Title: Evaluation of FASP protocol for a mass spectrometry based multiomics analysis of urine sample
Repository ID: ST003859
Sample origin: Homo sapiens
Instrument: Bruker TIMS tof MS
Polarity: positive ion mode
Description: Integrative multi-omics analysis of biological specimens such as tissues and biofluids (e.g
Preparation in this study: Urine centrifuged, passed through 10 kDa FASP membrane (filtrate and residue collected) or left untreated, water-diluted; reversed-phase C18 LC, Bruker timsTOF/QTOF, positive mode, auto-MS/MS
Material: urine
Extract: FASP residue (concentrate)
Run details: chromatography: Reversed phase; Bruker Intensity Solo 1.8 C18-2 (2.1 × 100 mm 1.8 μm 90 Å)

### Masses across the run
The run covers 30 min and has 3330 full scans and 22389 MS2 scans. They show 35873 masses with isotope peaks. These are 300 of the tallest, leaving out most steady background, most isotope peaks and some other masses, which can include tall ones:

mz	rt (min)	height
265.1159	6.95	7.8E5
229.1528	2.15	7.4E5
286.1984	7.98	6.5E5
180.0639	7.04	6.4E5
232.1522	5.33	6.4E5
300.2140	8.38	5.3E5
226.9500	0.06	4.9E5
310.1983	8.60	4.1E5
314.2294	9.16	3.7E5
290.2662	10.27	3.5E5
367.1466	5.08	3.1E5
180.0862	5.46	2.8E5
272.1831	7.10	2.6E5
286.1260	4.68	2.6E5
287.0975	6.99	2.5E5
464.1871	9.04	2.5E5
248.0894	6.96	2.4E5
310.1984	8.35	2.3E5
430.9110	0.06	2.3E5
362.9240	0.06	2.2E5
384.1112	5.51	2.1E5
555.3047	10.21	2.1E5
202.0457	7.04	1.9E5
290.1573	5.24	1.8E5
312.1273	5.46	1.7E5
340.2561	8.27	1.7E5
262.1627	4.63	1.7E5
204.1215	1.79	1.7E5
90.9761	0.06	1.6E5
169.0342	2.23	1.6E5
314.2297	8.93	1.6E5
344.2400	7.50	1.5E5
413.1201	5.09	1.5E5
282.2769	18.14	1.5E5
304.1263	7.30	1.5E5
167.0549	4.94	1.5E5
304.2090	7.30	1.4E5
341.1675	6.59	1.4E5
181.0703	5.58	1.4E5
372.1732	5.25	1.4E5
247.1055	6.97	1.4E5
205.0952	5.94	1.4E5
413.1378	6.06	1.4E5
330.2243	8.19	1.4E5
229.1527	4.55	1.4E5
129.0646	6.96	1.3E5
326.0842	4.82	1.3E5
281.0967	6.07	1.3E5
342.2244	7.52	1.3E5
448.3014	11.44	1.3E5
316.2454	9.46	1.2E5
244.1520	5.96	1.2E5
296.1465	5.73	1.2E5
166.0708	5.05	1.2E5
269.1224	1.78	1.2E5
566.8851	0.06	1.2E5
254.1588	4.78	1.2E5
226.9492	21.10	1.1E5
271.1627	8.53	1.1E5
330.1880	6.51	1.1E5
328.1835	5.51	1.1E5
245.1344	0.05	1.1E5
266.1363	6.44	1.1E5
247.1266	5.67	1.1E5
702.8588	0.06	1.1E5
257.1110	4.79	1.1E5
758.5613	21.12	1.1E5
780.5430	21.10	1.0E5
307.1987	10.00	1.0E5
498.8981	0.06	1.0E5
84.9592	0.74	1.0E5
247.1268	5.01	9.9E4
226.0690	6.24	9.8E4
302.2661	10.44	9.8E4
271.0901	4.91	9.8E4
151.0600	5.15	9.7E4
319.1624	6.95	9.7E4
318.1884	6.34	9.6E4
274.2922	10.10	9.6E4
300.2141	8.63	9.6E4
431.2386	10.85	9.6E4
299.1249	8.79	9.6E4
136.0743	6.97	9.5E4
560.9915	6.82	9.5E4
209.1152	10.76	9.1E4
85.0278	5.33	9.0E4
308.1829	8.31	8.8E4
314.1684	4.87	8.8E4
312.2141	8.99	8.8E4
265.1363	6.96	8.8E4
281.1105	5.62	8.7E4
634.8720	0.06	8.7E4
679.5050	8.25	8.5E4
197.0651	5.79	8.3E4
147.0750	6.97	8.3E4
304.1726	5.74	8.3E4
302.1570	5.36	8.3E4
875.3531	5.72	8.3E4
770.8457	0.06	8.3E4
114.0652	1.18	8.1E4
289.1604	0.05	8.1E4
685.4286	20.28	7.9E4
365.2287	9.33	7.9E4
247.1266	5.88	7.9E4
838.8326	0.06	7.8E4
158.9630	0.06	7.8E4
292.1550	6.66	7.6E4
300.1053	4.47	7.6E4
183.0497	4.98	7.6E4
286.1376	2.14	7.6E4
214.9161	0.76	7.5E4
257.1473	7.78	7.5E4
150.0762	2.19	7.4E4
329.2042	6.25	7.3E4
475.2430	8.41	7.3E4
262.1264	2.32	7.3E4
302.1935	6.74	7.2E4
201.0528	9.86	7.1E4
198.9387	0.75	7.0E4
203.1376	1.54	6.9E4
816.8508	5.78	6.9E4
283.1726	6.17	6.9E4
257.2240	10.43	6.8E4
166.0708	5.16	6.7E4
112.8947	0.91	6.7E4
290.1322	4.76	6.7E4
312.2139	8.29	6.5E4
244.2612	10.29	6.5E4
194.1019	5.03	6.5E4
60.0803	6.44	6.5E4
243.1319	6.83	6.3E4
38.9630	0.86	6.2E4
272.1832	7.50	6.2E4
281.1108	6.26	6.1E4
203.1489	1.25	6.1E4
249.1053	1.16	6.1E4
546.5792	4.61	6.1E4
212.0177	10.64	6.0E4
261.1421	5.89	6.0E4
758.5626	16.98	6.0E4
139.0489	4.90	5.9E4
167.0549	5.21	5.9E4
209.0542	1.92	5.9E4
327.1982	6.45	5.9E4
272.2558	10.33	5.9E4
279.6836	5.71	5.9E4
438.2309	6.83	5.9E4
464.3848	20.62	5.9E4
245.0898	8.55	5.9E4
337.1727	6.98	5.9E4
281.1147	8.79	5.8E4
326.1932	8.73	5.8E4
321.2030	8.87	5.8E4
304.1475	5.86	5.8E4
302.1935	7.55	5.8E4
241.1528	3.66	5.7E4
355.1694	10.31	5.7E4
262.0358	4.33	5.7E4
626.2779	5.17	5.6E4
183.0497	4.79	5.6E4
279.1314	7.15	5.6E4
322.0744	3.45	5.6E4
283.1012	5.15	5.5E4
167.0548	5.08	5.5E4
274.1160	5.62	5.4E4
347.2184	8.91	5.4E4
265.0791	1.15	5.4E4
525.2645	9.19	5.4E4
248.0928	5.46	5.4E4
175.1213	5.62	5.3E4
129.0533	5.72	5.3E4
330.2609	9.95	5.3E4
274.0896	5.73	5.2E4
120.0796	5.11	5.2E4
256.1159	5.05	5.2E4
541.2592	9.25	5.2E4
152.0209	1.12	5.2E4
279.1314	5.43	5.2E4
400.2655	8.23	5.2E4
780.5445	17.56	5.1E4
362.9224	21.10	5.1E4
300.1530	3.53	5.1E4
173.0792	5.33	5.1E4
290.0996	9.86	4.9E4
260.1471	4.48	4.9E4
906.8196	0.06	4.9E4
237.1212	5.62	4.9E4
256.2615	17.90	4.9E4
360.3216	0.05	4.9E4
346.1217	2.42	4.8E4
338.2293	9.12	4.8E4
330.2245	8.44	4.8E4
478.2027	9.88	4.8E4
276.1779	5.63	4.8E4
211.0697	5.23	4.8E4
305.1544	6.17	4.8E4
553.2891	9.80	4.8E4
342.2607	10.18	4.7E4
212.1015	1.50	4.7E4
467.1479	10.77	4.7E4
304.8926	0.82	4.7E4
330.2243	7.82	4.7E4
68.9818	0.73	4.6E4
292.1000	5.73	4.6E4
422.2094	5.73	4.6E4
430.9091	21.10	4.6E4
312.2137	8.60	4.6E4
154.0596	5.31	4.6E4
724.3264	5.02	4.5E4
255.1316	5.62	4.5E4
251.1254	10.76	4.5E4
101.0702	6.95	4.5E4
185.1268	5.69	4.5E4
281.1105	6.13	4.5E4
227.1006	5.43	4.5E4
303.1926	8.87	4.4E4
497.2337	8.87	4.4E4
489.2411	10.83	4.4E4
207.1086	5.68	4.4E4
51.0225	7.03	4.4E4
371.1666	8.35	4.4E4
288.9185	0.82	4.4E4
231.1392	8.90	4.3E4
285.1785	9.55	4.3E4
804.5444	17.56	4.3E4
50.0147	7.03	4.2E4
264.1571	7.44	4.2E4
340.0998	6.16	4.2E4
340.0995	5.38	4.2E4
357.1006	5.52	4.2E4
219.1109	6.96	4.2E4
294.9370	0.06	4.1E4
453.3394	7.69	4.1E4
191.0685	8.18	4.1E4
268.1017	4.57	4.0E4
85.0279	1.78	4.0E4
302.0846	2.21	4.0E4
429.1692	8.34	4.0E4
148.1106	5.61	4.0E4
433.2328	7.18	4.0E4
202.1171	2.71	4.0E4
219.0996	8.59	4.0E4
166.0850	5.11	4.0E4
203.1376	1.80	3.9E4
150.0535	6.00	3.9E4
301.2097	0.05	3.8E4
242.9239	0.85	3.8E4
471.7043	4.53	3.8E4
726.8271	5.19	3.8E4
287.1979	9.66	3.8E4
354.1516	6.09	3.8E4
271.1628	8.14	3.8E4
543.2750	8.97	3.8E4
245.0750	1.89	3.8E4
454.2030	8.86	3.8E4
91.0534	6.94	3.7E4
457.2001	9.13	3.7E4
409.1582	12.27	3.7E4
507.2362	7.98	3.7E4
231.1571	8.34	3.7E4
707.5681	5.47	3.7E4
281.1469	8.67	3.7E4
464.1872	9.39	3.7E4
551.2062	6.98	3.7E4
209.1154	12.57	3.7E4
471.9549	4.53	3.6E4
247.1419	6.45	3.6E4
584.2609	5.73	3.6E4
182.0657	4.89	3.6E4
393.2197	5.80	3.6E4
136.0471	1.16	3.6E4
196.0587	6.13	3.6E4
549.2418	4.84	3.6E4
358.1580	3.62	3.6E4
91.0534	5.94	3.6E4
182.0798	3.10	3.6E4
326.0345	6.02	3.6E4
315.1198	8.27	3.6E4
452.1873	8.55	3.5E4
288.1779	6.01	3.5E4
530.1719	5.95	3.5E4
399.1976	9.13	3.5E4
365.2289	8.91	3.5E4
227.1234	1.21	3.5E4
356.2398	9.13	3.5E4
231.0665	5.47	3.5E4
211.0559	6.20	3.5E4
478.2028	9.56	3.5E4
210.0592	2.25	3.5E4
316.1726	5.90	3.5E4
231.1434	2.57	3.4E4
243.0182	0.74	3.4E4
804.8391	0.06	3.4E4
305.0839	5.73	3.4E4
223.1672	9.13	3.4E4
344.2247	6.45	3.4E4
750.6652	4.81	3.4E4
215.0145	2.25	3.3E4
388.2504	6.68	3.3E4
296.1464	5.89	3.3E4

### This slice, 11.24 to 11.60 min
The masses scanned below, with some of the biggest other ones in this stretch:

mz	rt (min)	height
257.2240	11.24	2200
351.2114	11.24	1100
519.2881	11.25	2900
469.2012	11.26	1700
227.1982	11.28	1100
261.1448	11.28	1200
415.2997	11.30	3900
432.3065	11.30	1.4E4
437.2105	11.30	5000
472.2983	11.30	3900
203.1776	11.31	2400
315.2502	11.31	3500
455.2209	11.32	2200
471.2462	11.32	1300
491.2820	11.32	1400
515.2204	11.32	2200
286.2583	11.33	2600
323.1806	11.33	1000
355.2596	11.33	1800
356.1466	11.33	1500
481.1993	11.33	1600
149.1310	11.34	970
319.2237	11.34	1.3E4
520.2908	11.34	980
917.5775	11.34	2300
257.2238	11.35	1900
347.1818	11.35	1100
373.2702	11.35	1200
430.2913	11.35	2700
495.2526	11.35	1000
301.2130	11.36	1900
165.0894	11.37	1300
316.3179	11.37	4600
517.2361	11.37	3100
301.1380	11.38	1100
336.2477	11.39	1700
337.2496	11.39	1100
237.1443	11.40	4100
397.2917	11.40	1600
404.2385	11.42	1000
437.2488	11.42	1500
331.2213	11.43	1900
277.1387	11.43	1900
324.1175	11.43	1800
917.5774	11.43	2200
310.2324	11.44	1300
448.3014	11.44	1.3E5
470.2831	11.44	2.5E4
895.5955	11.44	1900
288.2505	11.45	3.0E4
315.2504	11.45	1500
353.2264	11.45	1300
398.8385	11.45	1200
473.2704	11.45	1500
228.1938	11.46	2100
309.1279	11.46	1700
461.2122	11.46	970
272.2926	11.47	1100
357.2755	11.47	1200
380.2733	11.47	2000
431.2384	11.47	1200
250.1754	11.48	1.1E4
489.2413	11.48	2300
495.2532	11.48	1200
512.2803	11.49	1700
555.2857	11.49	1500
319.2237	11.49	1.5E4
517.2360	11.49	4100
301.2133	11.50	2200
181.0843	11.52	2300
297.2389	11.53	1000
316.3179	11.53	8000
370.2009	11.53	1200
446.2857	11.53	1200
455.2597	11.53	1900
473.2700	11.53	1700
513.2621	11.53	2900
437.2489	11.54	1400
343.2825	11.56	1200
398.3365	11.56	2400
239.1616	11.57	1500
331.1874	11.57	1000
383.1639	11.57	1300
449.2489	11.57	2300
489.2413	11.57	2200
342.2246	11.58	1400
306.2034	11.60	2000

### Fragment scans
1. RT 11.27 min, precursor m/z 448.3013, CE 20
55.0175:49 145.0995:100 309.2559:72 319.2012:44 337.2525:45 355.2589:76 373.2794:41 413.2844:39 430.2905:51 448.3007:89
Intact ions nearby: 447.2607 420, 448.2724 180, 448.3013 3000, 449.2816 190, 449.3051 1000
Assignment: Small ions: 55.0175 C3H3O+. No formula scored well. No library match.

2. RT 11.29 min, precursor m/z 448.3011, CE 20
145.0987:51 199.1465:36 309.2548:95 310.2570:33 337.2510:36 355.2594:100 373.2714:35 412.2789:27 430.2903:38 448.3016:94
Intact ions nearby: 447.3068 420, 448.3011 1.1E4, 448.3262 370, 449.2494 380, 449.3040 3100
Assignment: Composition C26H42NO5+; not identified further. Estimated probability 0.98.
Peak assignments:
  199.1465 C15H19+
  309.2548 C23H33+
  337.2510 C24H33O+
  355.2594 C24H35O2+ (C2H7NO3 lost)
  373.2714 C24H37O3+ (C2H5NO2 lost)
  448.3016 precursor

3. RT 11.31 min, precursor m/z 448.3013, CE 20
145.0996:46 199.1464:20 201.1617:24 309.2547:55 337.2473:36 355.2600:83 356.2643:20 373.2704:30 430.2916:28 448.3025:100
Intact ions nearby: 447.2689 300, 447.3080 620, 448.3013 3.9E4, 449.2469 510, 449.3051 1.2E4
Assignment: Composition C26H42NO5+; not identified further. Estimated probability 1.00.
Peak assignments:
  145.0996 C11H13+
  199.1464 C15H19+
  201.1617 C15H21+
  309.2547 C23H33+
  355.2600 C24H35O2+ (C2H7NO3 lost)
  373.2704 C24H37O3+ (C2H5NO2 lost)
  430.2916 C26H40NO4+ (H2O lost)
  448.3025 precursor

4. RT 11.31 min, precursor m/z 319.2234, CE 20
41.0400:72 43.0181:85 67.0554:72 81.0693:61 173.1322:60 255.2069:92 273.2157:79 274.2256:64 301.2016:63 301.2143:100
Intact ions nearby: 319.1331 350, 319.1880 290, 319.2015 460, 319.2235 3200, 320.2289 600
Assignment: Precursor loses H2O to 301.2143. Small ions: 81.0693 C6H9+, 43.0181 C2H3O+. No formula scored well. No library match.

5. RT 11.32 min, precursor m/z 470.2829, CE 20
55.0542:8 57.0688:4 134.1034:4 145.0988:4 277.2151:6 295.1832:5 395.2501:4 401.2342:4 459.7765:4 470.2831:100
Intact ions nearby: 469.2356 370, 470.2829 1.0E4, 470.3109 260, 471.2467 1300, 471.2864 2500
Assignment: Elutes with scan 2, and the two masses fit one molecule, C26H41NO5, as [M+H]+ there and [M+Na]+ here. So this ion is probably C26H41NNaO5+.

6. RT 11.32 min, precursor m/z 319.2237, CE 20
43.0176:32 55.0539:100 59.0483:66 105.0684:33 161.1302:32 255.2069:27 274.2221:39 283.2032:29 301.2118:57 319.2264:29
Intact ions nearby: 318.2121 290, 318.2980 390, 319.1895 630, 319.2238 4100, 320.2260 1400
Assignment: Composition C20H31O3+; not identified further.

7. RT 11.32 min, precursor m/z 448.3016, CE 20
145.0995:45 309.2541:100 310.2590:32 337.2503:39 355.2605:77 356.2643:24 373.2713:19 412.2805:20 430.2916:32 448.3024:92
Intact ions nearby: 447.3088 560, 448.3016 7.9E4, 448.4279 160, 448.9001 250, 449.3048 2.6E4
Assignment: C26H42NO5+; most likely C26H41NO5 as [M+H]+. No structure assigned. Estimated probability 0.92.
Peak assignments:
  145.0995 C11H13+
  337.2503 C24H33O+
  355.2605 C24H35O2+ (C2H7NO3 lost)
  373.2713 C24H37O3+ (C2H5NO2 lost)
  412.2805 C26H38NO3+ (2 H2O lost)
  430.2916 C26H40NO4+ (H2O lost)
  448.3024 precursor
Chance of each structure for C26H41NO5 [M+H]+:
  CC(CCC(=O)NCC(=O)O)C1CCC2C3CCC4CC(O)CCC4(C)C3CC(=O)C12C (in silico) 12%
  other 88%

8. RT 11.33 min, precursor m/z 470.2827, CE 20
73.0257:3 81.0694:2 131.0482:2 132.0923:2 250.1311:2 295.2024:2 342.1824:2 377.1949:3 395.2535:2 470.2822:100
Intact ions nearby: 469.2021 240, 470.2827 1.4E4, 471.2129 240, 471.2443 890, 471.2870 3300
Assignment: Comes out with scan 7, and the two masses fit one molecule, C26H41NO5, as [M+H]+ there and [M+Na]+ here. The ion is then C26H41NNaO5+.

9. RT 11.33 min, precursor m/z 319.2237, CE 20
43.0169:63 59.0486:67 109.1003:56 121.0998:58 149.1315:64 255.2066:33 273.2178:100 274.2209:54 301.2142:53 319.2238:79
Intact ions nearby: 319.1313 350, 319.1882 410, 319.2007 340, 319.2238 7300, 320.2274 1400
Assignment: Composition C20H31O3+; not identified further.

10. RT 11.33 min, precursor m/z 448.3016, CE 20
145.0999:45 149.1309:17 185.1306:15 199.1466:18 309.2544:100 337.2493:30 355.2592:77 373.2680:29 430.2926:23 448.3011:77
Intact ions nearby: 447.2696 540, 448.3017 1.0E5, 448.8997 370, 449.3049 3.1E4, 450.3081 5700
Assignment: C26H42NO5+; most likely C26H41NO5 as [M+H]+. No structure assigned.

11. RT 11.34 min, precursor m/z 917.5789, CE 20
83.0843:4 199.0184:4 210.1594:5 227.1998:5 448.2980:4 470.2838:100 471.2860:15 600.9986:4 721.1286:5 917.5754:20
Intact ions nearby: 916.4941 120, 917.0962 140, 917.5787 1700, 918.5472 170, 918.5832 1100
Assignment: Best ion formula, uncertain: C52H82N2NaO10+. Estimated probability 0.72.
Peak assignments:
  83.0843 C6H11+
  199.0184 C3H7N2O8+
  227.1998 C14H27O2+
  448.2980 C33H38N+
  470.2838 C26H41NNaO5+
  917.5754 precursor

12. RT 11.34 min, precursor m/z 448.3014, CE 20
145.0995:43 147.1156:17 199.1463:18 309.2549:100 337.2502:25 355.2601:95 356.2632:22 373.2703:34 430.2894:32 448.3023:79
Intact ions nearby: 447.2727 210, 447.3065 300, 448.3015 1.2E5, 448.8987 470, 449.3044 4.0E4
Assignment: C26H42NO5+; most likely C26H41NO5 as [M+H]+. No structure assigned. Estimated probability 0.95.
Peak assignments:
  145.0995 C11H13+
  147.1156 C11H15+
  199.1463 C15H19+
  309.2549 C23H33+
  337.2502 C24H33O+
  355.2601 C24H35O2+ (C2H7NO3 lost)
  373.2703 C24H37O3+ (C2H5NO2 lost)
  448.3023 precursor
Chance of each structure for C26H41NO5 [M+H]+:
  CC(CCC(=O)NCC(=O)O)C1CCC2C3CCC4CC(O)CCC4(C)C3CC(=O)C12C (in silico) 15%
  7-oxo-glycolithocholate, CC(CCC(=O)NCC(=O)O)C1CCC2C3C(=O)CC4CC(O)CCC4(C)C3CCC12C 3%
  other 82%

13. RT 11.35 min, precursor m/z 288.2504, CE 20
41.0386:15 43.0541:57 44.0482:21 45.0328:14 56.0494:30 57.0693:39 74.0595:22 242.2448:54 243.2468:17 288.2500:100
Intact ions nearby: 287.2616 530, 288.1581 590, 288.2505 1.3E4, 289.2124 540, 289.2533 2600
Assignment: C16H34NO3+; most likely C16H33NO3 as [M+H]+. No structure assigned. Estimated probability 0.94.
Peak assignments:
  41.0386 C3H5+
  43.0541 C3H7+
  45.0328 C2H5O+
  56.0494 C3H6N+
  57.0693 C4H9+
  74.0595 C3H8NO+
  288.2500 precursor
Chance of each structure for C16H33NO3 [M+H]+:
  2-[dodecyl(2-hydroxyethyl)amino]acetic acid, CCCCCCCCCCCCN(CCO)CC(=O)O 50%
  other 50%

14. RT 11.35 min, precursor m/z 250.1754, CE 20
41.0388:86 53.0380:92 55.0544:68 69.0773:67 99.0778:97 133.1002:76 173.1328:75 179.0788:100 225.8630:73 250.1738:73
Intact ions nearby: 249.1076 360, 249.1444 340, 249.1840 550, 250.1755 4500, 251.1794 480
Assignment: Small ions: 53.0380 C4H5+, 41.0388 C3H5+. No formula scored well. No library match.

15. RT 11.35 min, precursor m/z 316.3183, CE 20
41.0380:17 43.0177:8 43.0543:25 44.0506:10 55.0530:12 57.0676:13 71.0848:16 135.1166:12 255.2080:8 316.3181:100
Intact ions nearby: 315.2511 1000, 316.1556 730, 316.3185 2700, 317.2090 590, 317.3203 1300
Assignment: Small ions: 71.0848 C5H11+, 43.0543 C3H7+, 43.0177 C2H3O+, 41.0380 C3H5+. No formula scored well. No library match.

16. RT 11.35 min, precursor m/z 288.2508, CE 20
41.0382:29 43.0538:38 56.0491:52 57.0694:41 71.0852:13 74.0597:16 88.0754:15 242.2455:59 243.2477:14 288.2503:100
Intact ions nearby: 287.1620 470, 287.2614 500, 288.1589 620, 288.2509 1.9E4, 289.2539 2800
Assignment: C16H34NO3+; most likely C16H33NO3 as [M+H]+. No structure assigned. Estimated probability 0.97. Class: Carboxylic acids and derivatives.
Peak assignments:
  41.0382 C3H5+
  43.0538 C3H7+
  56.0491 C3H6N+
  57.0694 C4H9+
  71.0852 C5H11+
  74.0597 C3H8NO+
  88.0754 C4H10NO+
  242.2455 C15H32NO+ (CH2O2 lost)
  288.2503 precursor
Chance of each structure for C16H33NO3 [M+H]+:
  2-[dodecyl(2-hydroxyethyl)amino]acetic acid, CCCCCCCCCCCCN(CCO)CC(=O)O 48%
  other 52%

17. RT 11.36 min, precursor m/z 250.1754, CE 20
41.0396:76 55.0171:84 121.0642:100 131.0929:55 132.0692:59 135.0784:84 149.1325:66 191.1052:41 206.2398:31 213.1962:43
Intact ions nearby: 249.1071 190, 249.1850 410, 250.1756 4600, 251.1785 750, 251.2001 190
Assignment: Best ion formula, uncertain: C13H25NNaO2+. This ion alone may not settle the call.

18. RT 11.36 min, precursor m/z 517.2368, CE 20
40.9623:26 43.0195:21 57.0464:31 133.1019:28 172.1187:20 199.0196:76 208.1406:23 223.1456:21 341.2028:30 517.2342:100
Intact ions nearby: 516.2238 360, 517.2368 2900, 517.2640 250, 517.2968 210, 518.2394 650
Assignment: Best ion formula, uncertain: C26H38NaO9+. A better scan would help confirm this.

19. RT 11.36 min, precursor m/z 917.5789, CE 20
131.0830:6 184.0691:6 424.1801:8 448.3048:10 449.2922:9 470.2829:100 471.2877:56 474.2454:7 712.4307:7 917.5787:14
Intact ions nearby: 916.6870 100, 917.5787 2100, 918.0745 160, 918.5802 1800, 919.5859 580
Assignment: Best ion formula, uncertain: C52H82N2NaO10+. Estimated probability 0.72.
Peak assignments:
  449.2922 C32H37N2+
  470.2829 C26H41NNaO5+
  471.2877 C20H43N2O10+
  474.2454 C26H36NO7+
  917.5787 precursor

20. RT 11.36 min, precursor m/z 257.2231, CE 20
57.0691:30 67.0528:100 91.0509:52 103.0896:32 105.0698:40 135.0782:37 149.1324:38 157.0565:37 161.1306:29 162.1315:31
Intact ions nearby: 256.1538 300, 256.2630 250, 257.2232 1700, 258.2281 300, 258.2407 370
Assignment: Small ions: 57.0691 C4H9+. No formula scored well. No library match.

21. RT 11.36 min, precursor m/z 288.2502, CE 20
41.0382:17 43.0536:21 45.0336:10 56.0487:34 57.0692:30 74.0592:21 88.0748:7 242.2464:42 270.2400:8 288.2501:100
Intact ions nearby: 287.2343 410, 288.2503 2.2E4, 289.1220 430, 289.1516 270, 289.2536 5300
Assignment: C16H34NO3+; most likely C16H33NO3 as [M+H]+. No structure assigned. Estimated probability 0.97.
Peak assignments:
  41.0382 C3H5+
  43.0536 C3H7+
  45.0336 C2H5O+
  56.0487 C3H6N+
  57.0692 C4H9+
  74.0592 C3H8NO+
  88.0748 C4H10NO+
  242.2464 C15H32NO+ (CH2O2 lost)
  270.2400 C16H32NO2+ (H2O lost)
  288.2501 precursor
Chance of each structure for C16H33NO3 [M+H]+:
  2-[dodecyl(2-hydroxyethyl)amino]acetic acid, CCCCCCCCCCCCN(CCO)CC(=O)O 48%
  other 52%

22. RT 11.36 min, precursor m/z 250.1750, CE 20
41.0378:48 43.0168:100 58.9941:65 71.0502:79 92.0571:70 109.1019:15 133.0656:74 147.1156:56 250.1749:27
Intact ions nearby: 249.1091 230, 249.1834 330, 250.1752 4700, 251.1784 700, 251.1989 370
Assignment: Composition C13H25NNaO2+; not identified further. This ion alone may not settle the call.

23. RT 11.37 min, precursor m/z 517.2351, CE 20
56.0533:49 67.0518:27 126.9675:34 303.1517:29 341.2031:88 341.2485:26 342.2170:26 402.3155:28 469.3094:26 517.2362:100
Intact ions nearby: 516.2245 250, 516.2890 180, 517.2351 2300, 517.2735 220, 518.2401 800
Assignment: Best ion formula, uncertain: C26H38NaO9+. A better scan would help confirm this.

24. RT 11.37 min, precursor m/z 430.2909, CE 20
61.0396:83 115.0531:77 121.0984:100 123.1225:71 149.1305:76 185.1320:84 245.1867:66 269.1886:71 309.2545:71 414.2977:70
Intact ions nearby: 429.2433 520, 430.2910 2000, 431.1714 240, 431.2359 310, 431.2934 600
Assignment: Best ion formula, uncertain: C26H40NO4+.

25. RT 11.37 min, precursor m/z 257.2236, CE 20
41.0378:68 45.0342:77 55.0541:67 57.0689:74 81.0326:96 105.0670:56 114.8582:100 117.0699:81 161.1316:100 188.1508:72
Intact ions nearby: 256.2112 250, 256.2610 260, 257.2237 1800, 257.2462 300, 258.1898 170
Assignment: Small ions: 161.1316 C12H17+, 55.0541 C4H7+, 41.0378 C3H5+. No formula scored well. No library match.

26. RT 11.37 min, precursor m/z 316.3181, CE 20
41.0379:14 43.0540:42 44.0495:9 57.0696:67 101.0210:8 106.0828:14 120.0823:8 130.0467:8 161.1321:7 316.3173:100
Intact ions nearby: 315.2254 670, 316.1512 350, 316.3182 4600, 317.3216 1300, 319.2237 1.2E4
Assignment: Best ion formula, uncertain: C19H42NO2+. Estimated probability 0.85.
Peak assignments:
  41.0379 C3H5+
  43.0540 C3H7+
  44.0495 C2H6N+
  57.0696 C4H9+
  316.3173 precursor
Chance of each structure:
  FA 19:0, CCCCCCCCCCCCCCCCCCC(=O)O as [M+NH4]+ 24%
  Methyl stearate, CCCCCCCCCCCCCCCCCC(=O)OC as [M+NH4]+ 12%
  2-[2-hydroxyethyl(pentadecyl)amino]ethanol, CCCCCCCCCCCCCCCN(CCO)CCO as [M+H]+ 4%
  other 60%

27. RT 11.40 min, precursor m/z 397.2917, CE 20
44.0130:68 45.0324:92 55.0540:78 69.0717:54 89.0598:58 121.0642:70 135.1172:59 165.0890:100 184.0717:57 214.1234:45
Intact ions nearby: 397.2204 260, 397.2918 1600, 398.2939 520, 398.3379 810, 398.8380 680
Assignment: Small ions: 121.0642 C8H9O+, 55.0540 C4H7+. No formula scored well. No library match.

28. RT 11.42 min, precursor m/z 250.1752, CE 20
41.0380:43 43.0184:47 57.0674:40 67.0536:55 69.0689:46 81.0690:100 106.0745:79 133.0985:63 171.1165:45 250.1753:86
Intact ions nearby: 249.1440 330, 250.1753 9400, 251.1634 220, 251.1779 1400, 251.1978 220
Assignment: Composition C13H25NNaO2+; not identified further. This ion alone may not settle the call. Estimated probability 0.95.
Peak assignments:
  41.0380 C3H5+
  43.0184 C2H3O+
  67.0536 C5H7+
  69.0689 C5H9+
  81.0690 C6H9+
  250.1753 precursor

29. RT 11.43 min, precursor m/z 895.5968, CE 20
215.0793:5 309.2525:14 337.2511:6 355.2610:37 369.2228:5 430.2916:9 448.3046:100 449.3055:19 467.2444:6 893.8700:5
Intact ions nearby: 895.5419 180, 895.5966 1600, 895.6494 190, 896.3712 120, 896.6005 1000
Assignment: Comes out with scan 7, and the two masses fit one molecule, C26H41NO5, as [M+H]+ there and [2M+H]+ here. That would make the ion C52H83N2O10+.
Peak assignments:
  215.0793 C12H11N2O2+
  337.2511 C24H33O+
  355.2610 C24H35O2+
  430.2916 C26H40NO4+
  448.3046 C29H40N2O2+•
  467.2444 C34H31N2+

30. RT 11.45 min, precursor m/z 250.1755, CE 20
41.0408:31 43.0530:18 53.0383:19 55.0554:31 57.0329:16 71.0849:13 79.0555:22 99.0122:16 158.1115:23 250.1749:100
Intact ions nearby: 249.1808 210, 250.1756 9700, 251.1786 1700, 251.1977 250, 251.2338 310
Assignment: Composition C13H25NNaO2+; not identified further. This ion alone may not settle the call.

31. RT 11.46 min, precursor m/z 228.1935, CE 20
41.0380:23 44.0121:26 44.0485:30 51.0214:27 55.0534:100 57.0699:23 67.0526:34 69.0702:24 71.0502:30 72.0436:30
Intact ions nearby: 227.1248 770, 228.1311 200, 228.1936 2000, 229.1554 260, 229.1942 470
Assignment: Composition C13H26NO2+; not identified further. Estimated probability 0.97.
Peak assignments:
  41.0380 C3H5+
  44.0121 CH2NO+
  44.0485 C2H6N+
  55.0534 C4H7+
  57.0699 C4H9+
  69.0702 C5H9+
  72.0436 C3H6NO+

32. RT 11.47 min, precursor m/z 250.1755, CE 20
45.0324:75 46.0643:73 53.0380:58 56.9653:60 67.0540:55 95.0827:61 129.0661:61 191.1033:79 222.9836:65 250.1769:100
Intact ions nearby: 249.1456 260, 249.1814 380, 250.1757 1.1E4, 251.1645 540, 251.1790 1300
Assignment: C13H25NNaO2+; most likely C13H25NO2 as [M+Na]+. No structure assigned. This ion alone may not settle the call. Estimated probability 0.91.
Peak assignments:
  45.0324 C2H5O+
  46.0643 C2H8N+
  53.0380 C4H5+
  67.0540 C5H7+
  191.1033 C10H16NaO2+ (C3H9N lost)
  250.1769 precursor

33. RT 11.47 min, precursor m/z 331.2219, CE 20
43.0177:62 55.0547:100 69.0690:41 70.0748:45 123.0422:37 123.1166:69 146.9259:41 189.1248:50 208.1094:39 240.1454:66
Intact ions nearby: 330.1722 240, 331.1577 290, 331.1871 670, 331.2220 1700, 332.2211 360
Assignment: Small ions: 69.0690 C5H9+, 43.0177 C2H3O+. No formula scored well. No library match.

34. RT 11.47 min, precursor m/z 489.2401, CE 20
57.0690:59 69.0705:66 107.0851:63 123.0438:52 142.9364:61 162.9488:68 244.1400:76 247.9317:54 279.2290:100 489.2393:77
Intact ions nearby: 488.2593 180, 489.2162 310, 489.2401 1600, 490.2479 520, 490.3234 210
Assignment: Small ions: 107.0851 C8H11+, 57.0690 C4H9+. No formula scored well. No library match.

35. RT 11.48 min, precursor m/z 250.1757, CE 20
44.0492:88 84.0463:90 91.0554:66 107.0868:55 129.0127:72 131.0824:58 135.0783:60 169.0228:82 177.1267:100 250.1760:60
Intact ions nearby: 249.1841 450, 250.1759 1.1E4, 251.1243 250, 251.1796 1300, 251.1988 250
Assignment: Composition C13H25NNaO2+; not identified further. This ion alone may not settle the call.

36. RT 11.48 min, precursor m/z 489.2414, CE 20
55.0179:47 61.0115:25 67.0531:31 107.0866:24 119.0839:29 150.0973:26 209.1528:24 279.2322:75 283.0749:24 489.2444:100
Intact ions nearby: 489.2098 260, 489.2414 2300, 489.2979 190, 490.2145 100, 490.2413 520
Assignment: Best ion formula, uncertain: C25H38NaO8+. A better scan would help confirm this.

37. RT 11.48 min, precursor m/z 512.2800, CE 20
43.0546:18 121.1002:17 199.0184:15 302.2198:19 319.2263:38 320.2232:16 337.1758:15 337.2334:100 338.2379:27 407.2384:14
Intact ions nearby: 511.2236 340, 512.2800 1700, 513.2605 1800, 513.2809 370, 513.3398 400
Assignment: Small ions: 121.1002 C9H13+. No formula scored well. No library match.

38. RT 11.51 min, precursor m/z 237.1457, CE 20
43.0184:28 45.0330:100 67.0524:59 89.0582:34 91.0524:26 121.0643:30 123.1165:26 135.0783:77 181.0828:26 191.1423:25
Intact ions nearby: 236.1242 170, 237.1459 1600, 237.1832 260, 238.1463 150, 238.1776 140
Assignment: Small ions: 123.1165 C9H15+, 45.0330 C2H5O+. No formula scored well. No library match.

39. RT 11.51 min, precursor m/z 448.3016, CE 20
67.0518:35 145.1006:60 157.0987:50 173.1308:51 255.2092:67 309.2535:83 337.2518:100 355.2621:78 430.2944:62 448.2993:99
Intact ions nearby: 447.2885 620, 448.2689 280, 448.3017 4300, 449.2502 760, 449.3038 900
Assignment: Small ions: 173.1308 C13H17+, 145.1006 C11H13+. No formula scored well. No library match.

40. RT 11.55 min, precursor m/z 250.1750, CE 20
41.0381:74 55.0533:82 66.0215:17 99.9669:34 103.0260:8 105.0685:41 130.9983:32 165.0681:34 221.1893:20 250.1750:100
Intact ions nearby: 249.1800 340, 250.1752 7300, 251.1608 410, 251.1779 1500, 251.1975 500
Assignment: C13H25NNaO2+; most likely C13H25NO2 as [M+Na]+. No structure assigned. This ion alone may not settle the call. Estimated probability 0.91.
Peak assignments:
  41.0381 C3H5+
  55.0533 C4H7+
  105.0685 C8H9+
  250.1750 precursor

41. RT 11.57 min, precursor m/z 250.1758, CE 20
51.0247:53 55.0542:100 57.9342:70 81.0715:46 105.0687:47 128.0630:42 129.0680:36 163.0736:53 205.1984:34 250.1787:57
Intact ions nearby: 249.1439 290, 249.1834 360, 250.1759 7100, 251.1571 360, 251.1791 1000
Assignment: Small ions: 55.0542 C4H7+. No formula scored well. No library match.

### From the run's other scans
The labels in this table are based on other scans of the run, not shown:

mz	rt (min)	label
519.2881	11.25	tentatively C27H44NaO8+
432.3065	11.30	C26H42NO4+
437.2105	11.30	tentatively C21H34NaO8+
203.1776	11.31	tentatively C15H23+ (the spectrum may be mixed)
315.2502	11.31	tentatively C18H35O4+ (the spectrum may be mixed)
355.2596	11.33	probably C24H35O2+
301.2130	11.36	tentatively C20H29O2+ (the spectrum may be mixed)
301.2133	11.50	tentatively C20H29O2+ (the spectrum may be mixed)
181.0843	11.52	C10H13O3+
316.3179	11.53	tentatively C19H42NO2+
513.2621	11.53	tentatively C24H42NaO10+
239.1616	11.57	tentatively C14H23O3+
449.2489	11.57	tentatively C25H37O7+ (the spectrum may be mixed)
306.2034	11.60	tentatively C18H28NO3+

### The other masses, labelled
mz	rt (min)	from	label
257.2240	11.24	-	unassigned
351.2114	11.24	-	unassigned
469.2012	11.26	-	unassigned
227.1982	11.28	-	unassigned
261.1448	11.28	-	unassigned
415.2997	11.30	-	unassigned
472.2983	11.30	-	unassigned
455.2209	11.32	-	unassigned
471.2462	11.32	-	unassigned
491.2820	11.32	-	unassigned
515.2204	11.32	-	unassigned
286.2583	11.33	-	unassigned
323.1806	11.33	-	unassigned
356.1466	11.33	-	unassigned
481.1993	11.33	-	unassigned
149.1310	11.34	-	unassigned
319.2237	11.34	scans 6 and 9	probably C20H31O3+
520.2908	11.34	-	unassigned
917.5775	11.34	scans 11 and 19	tentatively C52H82N2NaO10+
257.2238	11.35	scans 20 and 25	unassigned
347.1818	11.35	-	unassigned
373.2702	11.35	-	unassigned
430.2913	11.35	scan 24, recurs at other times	tentatively C26H40NO4+ (perhaps background, or a peak's tail)
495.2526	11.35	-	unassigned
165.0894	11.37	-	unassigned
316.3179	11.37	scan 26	tentatively C19H42NO2+
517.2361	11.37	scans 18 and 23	tentatively C26H38NaO9+
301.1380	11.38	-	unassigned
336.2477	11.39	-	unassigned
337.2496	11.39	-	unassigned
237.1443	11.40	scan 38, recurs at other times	unassigned (perhaps background, or a peak's tail)
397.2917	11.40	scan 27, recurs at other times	unassigned (perhaps background, or a peak's tail)
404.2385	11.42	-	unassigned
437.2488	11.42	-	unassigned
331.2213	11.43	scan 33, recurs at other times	unassigned (perhaps background, or a peak's tail)
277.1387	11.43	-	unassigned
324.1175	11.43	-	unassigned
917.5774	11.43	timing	probably [2M+Na]+ of the molecule that gives 448.3014 (C26H41NO5)
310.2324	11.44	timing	probably [M+Na]+ of the molecule that gives 288.2505 (C16H33NO3)
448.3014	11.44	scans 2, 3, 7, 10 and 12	probably C26H41NO5 [M+H]+
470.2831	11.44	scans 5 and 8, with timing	probably [M+Na]+ of the molecule that gives 448.3014 (C26H41NO5)
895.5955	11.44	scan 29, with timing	probably [2M+H]+ of the molecule that gives 448.3014 (C26H41NO5)
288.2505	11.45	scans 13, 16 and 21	probably C16H33NO3 [M+H]+
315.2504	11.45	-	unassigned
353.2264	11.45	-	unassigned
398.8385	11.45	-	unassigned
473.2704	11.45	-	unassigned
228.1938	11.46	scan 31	C13H26NO2+
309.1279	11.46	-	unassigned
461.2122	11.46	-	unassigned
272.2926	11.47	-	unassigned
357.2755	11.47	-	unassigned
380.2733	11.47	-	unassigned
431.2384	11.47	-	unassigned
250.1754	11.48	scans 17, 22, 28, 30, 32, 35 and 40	probably C13H25NO2 [M+Na]+
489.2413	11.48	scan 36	tentatively C25H38NaO8+
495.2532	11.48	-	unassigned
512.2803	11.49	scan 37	unassigned
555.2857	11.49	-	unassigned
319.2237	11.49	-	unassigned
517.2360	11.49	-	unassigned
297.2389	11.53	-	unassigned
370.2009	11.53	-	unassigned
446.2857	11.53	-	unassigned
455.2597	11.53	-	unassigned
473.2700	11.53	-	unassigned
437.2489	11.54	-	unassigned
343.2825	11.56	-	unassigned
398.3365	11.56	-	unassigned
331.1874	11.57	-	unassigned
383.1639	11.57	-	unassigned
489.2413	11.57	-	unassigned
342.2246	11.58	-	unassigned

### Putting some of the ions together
- At 11.44 min, 4 masses probably come from one molecule, C26H41NO5: 448.3014 [M+H]+, 470.2831 [M+Na]+, 895.5955 [2M+H]+ and 917.5774 [2M+Na]+.
- At 11.45 min, 2 masses probably come from one molecule, C16H33NO3: 288.2505 [M+H]+ and 310.2324 [M+Na]+.